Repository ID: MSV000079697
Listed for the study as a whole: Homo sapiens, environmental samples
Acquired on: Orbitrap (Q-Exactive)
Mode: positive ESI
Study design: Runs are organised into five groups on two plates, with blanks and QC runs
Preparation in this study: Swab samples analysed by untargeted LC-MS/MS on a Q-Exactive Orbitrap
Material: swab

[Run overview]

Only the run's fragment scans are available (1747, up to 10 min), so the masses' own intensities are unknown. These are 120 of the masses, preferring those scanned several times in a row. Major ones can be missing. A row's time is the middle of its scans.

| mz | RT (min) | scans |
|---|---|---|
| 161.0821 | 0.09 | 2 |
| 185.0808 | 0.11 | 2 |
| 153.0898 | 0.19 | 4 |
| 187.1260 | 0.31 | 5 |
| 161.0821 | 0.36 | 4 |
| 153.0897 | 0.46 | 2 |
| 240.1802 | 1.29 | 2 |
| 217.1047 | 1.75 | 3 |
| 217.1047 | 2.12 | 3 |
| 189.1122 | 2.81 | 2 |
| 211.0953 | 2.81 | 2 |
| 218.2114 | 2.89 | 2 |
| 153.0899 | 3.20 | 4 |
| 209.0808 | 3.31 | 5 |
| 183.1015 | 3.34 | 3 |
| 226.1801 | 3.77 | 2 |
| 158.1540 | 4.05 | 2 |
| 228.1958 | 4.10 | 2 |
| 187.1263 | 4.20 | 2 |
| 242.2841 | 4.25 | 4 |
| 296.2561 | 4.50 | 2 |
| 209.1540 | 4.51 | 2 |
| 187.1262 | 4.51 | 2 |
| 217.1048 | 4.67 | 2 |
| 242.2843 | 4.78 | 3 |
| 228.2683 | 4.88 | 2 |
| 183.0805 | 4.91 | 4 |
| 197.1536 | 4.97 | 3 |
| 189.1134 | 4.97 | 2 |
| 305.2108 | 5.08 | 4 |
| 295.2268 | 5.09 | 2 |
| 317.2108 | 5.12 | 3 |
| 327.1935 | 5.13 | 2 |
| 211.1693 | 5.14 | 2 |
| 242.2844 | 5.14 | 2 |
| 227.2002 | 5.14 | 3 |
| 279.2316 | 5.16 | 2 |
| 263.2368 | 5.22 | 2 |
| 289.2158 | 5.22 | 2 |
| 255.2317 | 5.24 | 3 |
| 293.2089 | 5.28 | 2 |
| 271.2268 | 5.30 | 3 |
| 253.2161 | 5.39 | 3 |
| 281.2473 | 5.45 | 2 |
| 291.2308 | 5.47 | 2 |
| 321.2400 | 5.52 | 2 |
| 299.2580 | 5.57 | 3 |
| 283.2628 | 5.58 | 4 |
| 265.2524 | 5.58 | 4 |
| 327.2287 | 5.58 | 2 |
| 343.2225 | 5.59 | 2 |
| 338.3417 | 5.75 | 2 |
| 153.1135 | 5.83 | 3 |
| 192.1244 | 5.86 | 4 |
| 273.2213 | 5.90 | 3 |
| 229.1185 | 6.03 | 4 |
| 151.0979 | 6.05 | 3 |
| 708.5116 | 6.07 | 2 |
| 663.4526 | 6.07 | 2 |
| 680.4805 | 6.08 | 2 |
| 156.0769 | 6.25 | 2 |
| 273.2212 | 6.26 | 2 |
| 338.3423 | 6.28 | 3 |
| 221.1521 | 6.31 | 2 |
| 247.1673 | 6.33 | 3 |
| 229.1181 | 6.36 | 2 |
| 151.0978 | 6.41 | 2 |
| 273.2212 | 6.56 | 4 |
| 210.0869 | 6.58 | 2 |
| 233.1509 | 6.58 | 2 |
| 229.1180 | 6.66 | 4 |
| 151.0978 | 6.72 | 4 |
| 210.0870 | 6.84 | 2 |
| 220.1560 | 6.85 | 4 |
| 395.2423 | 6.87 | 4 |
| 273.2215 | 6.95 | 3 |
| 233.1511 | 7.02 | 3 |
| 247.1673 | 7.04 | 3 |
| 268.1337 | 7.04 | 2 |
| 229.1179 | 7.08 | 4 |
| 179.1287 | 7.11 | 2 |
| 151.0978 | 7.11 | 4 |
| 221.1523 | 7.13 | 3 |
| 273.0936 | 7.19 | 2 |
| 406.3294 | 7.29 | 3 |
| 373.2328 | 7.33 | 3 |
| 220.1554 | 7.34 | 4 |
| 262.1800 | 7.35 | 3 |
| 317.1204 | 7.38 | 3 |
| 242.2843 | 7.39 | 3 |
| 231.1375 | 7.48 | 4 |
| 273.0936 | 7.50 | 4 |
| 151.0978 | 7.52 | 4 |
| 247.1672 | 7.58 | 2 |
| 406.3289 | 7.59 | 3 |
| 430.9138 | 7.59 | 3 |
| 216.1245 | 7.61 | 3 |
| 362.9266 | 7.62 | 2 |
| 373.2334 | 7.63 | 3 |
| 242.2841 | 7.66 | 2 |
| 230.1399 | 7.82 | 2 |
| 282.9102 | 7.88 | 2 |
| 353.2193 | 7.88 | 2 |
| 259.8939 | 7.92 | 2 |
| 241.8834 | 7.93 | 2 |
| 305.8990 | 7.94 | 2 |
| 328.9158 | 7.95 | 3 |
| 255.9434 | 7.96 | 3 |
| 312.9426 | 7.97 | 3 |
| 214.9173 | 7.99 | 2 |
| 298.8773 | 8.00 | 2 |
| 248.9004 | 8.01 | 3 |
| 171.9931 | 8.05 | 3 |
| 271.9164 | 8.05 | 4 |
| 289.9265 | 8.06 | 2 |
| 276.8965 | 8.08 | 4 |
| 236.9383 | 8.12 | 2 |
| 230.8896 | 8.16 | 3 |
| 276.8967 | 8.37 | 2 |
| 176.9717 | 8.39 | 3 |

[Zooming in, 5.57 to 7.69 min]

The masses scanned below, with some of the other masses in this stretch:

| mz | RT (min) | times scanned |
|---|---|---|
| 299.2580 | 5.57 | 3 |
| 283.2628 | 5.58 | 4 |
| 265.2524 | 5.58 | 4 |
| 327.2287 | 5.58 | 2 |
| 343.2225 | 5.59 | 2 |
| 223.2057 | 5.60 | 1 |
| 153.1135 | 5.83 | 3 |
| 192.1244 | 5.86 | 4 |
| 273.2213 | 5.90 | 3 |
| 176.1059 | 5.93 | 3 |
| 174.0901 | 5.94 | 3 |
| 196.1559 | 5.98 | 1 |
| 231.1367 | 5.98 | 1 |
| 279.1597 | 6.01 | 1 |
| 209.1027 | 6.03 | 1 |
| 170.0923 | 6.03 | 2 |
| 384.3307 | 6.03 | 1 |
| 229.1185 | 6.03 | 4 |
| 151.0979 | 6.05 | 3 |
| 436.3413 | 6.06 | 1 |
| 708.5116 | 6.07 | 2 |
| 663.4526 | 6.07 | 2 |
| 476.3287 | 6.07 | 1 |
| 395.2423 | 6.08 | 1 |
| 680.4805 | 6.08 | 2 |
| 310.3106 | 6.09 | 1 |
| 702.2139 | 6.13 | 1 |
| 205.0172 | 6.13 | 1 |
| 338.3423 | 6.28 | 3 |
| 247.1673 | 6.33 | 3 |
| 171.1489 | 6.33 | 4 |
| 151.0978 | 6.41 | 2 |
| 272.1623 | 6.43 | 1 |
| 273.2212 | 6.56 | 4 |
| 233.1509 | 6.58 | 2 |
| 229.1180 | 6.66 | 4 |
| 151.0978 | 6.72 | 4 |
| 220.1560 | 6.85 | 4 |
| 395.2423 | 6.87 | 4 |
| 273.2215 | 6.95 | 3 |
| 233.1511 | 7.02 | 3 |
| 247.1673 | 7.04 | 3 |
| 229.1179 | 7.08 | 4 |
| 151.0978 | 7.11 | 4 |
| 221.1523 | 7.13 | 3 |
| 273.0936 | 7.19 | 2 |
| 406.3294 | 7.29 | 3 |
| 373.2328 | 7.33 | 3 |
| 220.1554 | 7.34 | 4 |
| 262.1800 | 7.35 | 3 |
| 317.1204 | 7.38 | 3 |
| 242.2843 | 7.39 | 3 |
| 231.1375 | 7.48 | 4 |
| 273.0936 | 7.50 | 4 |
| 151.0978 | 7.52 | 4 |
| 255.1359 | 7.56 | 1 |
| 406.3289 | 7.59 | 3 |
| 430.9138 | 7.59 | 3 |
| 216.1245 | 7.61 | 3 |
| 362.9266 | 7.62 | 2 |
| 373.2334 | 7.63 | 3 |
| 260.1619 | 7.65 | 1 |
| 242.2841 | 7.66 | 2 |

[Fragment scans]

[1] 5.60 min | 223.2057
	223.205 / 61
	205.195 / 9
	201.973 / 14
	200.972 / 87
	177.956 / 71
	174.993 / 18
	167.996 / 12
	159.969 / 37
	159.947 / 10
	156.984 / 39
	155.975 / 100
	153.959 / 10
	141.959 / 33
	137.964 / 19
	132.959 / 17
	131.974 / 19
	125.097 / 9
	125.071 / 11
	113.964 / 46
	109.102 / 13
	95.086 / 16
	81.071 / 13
C15H27O+; most likely C15H26O as [M+H]+. No structure assigned. Much of the strong signal is not assigned to this ion.

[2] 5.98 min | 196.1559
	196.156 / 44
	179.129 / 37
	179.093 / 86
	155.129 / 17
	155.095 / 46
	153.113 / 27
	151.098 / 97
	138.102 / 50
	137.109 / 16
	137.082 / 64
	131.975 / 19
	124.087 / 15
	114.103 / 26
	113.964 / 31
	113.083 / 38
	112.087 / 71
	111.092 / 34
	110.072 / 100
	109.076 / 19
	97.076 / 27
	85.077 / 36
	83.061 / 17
Tentative composition C9H18N5+. Confidence 0.88.
Assigned peaks: m/z 83.061 C4H7N2+; m/z 85.077 C4H9N2+; m/z 97.076 C5H9N2+ (C4H9N3 lost); m/z 109.076 C6H9N2+ (C3H9N3 lost); m/z 110.072 C5H8N3+ (C4H10N2 lost); m/z 111.092 C6H11N2+ (C3H7N3 lost); m/z 112.087 C5H10N3+ (C4H8N2 lost); m/z 113.083 C4H9N4+ (C5H9N lost); m/z 114.103 C5H12N3+ (C4H6N2 lost); m/z 124.087 C6H10N3+ (C3H8N2 lost); m/z 137.082 C6H9N4+ (C3H9N lost); m/z 137.109 C8H13N2+ (CH5N3 lost); m/z 138.102 C7H12N3+ (C2H6N2 lost); m/z 151.098 C7H11N4+ (C2H7N lost); m/z 153.113 C7H13N4+ (C2H5N lost); m/z 155.129 C7H15N4+ (C2H3N lost); m/z 179.129 C9H15N4+ (NH3 lost); m/z 196.156 C9H18N5+ precursor

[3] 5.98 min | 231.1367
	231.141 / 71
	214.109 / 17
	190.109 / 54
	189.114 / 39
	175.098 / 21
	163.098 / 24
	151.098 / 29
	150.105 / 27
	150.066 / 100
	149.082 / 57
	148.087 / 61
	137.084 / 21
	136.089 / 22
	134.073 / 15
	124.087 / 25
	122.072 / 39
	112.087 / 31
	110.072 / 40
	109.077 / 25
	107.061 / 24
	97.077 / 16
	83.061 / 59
Low-mass fragments fit 148.087 C8H10N3+, 124.087 C6H10N3+, 122.072 C6H8N3+, 112.087 C5H10N3+, 110.072 C5H8N3+, 109.077 C6H9N2+, 97.077 C5H9N2+, 83.061 C4H7N2+.

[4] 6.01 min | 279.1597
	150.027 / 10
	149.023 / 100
C16H23O4+; most likely C16H22O4 as [M+H]+. No structure assigned. Confidence 0.81. Class: Benzene and substituted derivatives. This scan alone may not settle the call.
Assigned peaks: m/z 149.023 C8H5O3+

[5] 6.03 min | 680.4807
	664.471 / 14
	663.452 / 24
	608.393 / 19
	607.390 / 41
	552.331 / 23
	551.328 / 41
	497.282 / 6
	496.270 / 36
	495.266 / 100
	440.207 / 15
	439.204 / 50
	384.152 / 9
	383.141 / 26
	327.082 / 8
Likely Tris(2,4-di-tert-butylphenyl)phosphate, CC(C)(C)c1ccc(OP(=O)(Oc2ccc(C(C)(C)C)cc2C(C)(C)C)Oc2ccc(C(C)(C)C)cc2C(C)(C)C)c(C(C)(C)C)c1 (C42H63O4P, [M+NH4]+). Confidence 0.85. Class: Organic phosphoric acids and derivatives.
Possible structures for C42H63O4P [M+NH4]+ (probability): Tris(2,4-di-tert-butylphenyl)phosphate, CC(C)(C)c1ccc(OP(=O)(Oc2ccc(C(C)(C)C)cc2C(C)(C)C)Oc2ccc(C(C)(C)C)cc2C(C)(C)C)c(C(C)(C)C)c1 (0.85); not listed (0.15)
Assigned peaks: m/z 383.141 C22H24O4P+; m/z 439.204 C26H32O4P+; m/z 495.266 C30H40O4P+; m/z 497.282 C30H42O4P+; m/z 551.328 C34H48O4P+

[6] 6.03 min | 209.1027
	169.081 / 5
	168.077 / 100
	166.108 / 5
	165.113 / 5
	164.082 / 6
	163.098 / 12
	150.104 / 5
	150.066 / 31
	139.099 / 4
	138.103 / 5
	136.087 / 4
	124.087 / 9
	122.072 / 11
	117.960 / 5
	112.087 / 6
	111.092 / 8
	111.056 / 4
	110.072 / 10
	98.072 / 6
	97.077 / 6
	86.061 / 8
Tentative composition C9H13N4O2+. Confidence 0.88.
Assigned peaks: m/z 86.061 C4H8NO+; m/z 97.077 C5H9N2+; m/z 98.072 C4H8N3+; m/z 110.072 C5H8N3+ (C4H5NO2 lost); m/z 111.056 C5H7N2O+ (C4H6N2O lost); m/z 111.092 C6H11N2+ (C3H2N2O2 lost); m/z 112.087 C5H10N3+ (C4H3NO2 lost); m/z 122.072 C6H8N3+ (C3H5NO2 lost); m/z 124.087 C6H10N3+ (C3H3NO2 lost); m/z 136.087 C7H10N3+ (C2H3NO2 lost); m/z 138.103 C7H12N3+ (C2HNO2 lost); m/z 150.066 C7H8N3O+ (C2H5NO lost); m/z 163.098 C8H11N4+ (CH2O2 lost); m/z 164.082 C8H10N3O+ (CH3NO lost); m/z 165.113 C8H13N4+ (CO2 lost); m/z 168.077 C7H10N3O2+ (C2H3N lost)

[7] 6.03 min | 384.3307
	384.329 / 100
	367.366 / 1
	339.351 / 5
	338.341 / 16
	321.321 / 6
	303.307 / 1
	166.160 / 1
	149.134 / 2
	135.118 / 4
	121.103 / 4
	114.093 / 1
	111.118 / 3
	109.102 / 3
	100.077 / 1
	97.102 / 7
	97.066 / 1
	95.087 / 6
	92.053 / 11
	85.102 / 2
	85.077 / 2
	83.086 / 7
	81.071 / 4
Low-mass fragments fit 166.160 C11H20N+, 114.093 C6H12NO+, 97.102 C7H13+, 85.102 C6H13+, 83.086 C6H11+.

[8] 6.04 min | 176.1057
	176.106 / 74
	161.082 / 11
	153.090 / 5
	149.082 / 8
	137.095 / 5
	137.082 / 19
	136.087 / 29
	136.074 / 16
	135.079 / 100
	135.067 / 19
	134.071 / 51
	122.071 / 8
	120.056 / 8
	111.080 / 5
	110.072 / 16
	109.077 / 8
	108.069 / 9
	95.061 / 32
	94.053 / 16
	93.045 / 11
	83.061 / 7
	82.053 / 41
Low-mass fragments fit 136.087 C7H10N3+, 135.067 C6H7N4+, 134.071 C7H8N3+, 122.071 C6H8N3+, 120.056 C6H6N3+, 110.072 C5H8N3+, 109.077 C6H9N2+.

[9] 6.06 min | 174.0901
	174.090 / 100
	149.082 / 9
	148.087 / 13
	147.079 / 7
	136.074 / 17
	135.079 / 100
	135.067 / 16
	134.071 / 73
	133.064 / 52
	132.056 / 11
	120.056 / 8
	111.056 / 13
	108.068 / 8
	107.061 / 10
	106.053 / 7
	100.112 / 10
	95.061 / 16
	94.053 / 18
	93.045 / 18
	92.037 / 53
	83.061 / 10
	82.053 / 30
Low-mass fragments fit 135.067 C6H7N4+, 134.071 C7H8N3+, 132.056 C7H6N3+, 120.056 C6H6N3+, 107.061 C6H7N2+.

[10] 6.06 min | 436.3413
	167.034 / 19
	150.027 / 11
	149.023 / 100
C26H46NO4+; most likely C26H42O4 as [M+NH4]+. No structure assigned. Confidence 0.83.
Possible structures for C26H42O4 [M+NH4]+ (probability): Dinonyl phthalate, CCCCCCCCCOC(=O)c1ccccc1C(=O)OCCCCCCCCC (0.10); dinonan-2-yl benzene-1,3-dicarboxylate, CCCCCCCC(C)OC(=O)c1cccc(C(=O)OC(C)CCCCCCC)c1 (0.03); Di(2,6-dimethyl-4-heptyl) phthalate, CC(C)CC(CC(C)C)OC(=O)c1ccccc1C(=O)OC(CC(C)C)CC(C)C (0.03); not listed (0.84)
Assigned peaks: m/z 149.023 C8H5O3+; m/z 167.034 C8H7O4+

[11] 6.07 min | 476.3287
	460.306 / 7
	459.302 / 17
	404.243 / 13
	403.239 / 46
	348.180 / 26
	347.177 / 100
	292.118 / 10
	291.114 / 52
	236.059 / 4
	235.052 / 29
[M+NH4]+ of C28H43O3P; best candidate, uncertain: bis(2,4-ditert-butylphenyl) hydrogen phosphite, CC(C)(C)c1ccc(OP(O)Oc2ccc(C(C)(C)C)cc2C(C)(C)C)c(C(C)(C)C)c1. Confidence 0.59. Class: Benzene and substituted derivatives.
Possible structures for C28H43O3P [M+NH4]+ (probability): bis(2,4-ditert-butylphenyl) hydrogen phosphite, CC(C)(C)c1ccc(OP(O)Oc2ccc(C(C)(C)C)cc2C(C)(C)C)c(C(C)(C)C)c1 (0.59); not listed (0.41)
Assigned peaks: m/z 235.052 C12H12O3P+; m/z 291.114 C16H20O3P+; m/z 347.177 C20H28O3P+; m/z 403.239 C24H36O3P+ (C4H11N lost); m/z 459.302 C28H44O3P+ (NH3 lost)

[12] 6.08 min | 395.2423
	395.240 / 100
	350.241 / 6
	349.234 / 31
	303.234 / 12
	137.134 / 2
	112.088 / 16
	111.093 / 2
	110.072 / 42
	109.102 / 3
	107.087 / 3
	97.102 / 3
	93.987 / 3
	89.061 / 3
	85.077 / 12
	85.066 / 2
Tentative composition C20H36NaO6+. This scan alone may not settle the call. Confidence 0.53.
Assigned peaks: m/z 89.061 C4H9O2+; m/z 97.102 C7H13+; m/z 109.102 C8H13+; m/z 303.234 C20H31O2+; m/z 349.234 C19H34NaO4+ (CH2O2 lost); m/z 395.240 C20H36NaO6+ precursor

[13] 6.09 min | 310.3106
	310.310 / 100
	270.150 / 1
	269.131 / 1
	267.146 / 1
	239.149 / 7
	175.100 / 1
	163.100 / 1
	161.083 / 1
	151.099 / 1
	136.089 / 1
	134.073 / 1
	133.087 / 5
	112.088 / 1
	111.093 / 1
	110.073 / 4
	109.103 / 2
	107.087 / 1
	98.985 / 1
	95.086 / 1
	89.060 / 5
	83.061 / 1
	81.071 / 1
The ion is C20H40NO+. This scan alone may not settle the call.

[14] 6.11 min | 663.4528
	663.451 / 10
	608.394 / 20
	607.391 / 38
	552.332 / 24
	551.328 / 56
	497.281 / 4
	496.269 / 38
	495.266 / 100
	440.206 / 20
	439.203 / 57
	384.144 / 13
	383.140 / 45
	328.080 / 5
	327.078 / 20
Appears at about the same time as scan 5, and the two masses fit one molecule, C42H63O4P, as [M+NH4]+ there and [M+H]+ here. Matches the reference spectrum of Tris(2,4-di-tert-butylphenyl)phosphate. Formula C42H63O4P, ion [M+H]+, structure CC(C)(C)c1ccc(OP(=O)(Oc2ccc(C(C)(C)C)cc2C(C)(C)C)Oc2ccc(C(C)(C)C)cc2C(C)(C)C)c(C(C)(C)C)c1. Regioisomers cannot be ruled out by MS2.
Assigned peaks: m/z 327.078 C18H16O4P+; m/z 383.140 C22H24O4P+; m/z 439.203 C26H32O4P+; m/z 495.266 C30H40O4P+; m/z 551.328 C34H48O4P+; m/z 607.391 C38H56O4P+ (C4H8 lost); m/z 663.451 C42H64O4P+ precursor

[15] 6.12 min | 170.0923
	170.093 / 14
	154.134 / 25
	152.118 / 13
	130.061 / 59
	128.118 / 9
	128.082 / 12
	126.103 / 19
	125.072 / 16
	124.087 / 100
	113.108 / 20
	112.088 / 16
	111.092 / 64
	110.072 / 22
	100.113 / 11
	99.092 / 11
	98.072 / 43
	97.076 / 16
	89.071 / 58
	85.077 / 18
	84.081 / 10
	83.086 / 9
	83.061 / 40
C7H12N3O2+; most likely C7H11N3O2 as [M+H]+. No structure assigned. Confidence 0.82.
Assigned peaks: m/z 83.061 C4H7N2+ (C3H5NO2 lost); m/z 83.086 C6H11+ (CHN3O2 lost); m/z 84.081 C5H10N+ (C2H2N2O2 lost); m/z 85.077 C4H9N2+ (C3H3NO2 lost); m/z 89.071 C3H9N2O+ (C4H3NO lost); m/z 97.076 C5H9N2+ (C2H3NO2 lost); m/z 98.072 C4H8N3+ (C3H4O2 lost); m/z 99.092 C5H11N2+ (C2HNO2 lost); m/z 110.072 C5H8N3+ (C2H4O2 lost); m/z 111.092 C6H11N2+ (CHNO2 lost); m/z 124.087 C6H10N3+ (CH2O2 lost); m/z 125.072 C6H9N2O+ (CH3NO lost); m/z 126.103 C6H12N3+ (CO2 lost); m/z 128.082 C5H10N3O+ (C2H2O lost); m/z 130.061 C4H8N3O2+ (C3H4 lost); m/z 170.093 C7H12N3O2+ precursor

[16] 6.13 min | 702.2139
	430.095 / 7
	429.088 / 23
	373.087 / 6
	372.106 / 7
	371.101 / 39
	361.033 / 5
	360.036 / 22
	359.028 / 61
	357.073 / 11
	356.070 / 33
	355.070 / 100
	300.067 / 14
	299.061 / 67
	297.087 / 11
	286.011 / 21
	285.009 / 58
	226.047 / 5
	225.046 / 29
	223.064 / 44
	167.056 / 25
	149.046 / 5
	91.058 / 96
Likely siloxane background ion. Confidence 0.95.

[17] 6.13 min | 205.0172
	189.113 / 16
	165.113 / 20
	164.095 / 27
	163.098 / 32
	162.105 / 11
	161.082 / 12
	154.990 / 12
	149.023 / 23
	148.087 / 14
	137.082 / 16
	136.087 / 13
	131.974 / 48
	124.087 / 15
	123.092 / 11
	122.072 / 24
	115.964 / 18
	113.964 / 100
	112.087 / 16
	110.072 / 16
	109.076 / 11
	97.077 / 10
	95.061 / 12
Probably not a sample metabolite as such: iron adduct ion, FeC7H9N4+. This scan alone may not settle the call. Confidence 0.84.

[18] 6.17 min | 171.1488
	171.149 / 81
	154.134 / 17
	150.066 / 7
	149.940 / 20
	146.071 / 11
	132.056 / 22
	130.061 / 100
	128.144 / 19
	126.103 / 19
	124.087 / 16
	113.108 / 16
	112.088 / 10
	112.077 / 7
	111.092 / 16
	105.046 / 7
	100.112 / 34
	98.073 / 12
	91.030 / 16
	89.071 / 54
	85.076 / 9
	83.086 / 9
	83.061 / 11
Tentative composition C9H19N2O+.

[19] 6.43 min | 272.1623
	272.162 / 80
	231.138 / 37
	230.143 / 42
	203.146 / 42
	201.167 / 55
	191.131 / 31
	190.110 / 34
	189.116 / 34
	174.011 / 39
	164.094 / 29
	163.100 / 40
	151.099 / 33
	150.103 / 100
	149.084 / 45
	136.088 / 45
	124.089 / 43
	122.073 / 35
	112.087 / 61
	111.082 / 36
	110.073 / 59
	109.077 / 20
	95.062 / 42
Low-mass fragments fit 150.103 C8H12N3+, 111.082 C7H11O+, 109.077 C6H9N2+.

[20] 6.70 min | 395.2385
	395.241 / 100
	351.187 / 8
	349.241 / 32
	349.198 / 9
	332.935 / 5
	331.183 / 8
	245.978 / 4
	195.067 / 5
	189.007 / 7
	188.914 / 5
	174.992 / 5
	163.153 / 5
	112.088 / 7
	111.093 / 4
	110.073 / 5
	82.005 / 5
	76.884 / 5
Tentative composition C20H36NaO6+. This scan alone may not settle the call.

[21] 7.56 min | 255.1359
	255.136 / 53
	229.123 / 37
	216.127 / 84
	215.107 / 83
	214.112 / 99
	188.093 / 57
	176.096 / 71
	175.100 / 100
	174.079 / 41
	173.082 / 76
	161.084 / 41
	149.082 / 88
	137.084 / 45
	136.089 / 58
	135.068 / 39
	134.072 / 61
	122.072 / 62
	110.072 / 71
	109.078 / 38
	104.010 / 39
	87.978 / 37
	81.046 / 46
Losses from the precursor: C6H10O4 to 109.078. Low-mass fragments fit 134.072 C7H8N3+, 122.072 C6H8N3+, 110.072 C5H8N3+.

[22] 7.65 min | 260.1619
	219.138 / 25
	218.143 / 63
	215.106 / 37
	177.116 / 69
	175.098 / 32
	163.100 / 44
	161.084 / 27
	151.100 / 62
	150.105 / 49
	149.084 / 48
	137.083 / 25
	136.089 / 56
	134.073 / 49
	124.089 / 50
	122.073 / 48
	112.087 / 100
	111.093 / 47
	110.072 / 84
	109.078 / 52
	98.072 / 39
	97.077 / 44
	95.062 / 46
Losses from the precursor: C2H7N to 215.106. Low-mass fragments fit 112.087 C5H10N3+, 110.072 C5H8N3+.

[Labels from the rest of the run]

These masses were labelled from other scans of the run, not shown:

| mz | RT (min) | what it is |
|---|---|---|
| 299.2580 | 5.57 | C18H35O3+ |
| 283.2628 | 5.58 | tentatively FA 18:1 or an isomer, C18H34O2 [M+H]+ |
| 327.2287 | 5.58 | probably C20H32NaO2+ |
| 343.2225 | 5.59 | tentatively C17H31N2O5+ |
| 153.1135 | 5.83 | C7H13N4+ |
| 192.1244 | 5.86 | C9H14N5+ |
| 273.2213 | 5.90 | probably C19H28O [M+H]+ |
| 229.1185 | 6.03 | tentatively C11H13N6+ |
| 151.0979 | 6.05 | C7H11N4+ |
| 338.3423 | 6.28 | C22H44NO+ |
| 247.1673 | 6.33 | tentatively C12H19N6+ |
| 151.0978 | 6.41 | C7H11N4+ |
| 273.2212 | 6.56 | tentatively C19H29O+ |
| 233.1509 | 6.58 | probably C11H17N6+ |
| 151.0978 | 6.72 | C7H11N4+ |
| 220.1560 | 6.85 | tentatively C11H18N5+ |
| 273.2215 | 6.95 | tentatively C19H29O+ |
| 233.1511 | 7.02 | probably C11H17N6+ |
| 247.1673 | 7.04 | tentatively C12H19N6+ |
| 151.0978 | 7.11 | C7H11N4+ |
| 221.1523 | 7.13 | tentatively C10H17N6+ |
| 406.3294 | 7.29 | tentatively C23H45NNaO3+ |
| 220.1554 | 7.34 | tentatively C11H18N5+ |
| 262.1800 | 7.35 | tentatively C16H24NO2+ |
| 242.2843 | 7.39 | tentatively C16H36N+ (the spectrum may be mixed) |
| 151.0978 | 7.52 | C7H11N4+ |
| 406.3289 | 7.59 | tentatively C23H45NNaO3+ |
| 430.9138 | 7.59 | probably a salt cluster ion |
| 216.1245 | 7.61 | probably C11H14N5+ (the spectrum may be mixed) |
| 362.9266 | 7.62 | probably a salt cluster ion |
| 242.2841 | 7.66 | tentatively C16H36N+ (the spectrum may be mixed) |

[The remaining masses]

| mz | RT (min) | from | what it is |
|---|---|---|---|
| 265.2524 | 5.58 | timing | probably [M+H-H2O]+ of the molecule that gives 283.2628 (tentatively FA 18:1 or an isomer) |
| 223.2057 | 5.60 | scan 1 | probably C15H26O [M+H]+ (the spectrum may be mixed) |
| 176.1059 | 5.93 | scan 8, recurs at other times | unknown (perhaps background, or a peak's tail) |
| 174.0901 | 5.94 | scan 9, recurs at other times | unknown (perhaps background, or a peak's tail) |
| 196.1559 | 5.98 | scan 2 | tentatively C9H18N5+ |
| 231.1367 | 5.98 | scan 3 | unknown |
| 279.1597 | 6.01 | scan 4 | probably C16H22O4 [M+H]+ |
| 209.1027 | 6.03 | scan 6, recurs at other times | tentatively C9H13N4O2+ (perhaps background, or a peak's tail) |
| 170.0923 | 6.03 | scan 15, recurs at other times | probably C7H11N3O2 [M+H]+ (perhaps background, or a peak's tail) |
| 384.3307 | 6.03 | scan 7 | unknown |
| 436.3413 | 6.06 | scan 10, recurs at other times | probably C26H42O4 [M+NH4]+ (perhaps background, or a peak's tail) |
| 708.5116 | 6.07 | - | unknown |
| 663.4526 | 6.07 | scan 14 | putatively Tris(2,4-di-tert-butylphenyl)phosphate, C42H63O4P [M+H]+, usually a lab contaminant |
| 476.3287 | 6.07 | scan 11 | tentatively bis(2,4-ditert-butylphenyl) hydrogen phosphite, C28H43O3P [M+NH4]+, usually a lab contaminant |
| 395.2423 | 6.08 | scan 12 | tentatively C20H36NaO6+ |
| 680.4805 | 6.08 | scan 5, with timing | probably [M+NH4]+ of the molecule that gives 663.4526 (putatively Tris(2,4-di-tert-butylphenyl)phosphate), usually a lab contaminant |
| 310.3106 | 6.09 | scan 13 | probably C20H40NO+ |
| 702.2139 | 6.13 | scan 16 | probably a siloxane background ion |
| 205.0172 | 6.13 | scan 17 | probably an iron adduct ion |
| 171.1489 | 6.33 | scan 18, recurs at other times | tentatively C9H19N2O+ (perhaps background, or a peak's tail) |
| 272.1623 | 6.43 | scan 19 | unknown |
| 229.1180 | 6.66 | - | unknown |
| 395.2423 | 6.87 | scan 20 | tentatively C20H36NaO6+ |
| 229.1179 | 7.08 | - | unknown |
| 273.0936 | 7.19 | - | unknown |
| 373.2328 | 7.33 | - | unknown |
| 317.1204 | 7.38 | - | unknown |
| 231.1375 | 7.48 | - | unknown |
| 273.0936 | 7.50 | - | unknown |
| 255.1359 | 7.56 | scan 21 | unknown |
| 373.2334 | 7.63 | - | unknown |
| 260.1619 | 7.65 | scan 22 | unknown |

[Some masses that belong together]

- At 5.58 min, 2 masses probably come from one molecule, tentatively FA 18:1 or an isomer (C18H34O2): 283.2628 [M+H]+ and 265.2524 [M+H-H2O]+.
- At 6.07 min, 2 masses probably come from one molecule, putatively Tris(2,4-di-tert-butylphenyl)phosphate (C42H63O4P), usually a lab contaminant: 663.4526 [M+H]+ and 680.4805 [M+NH4]+.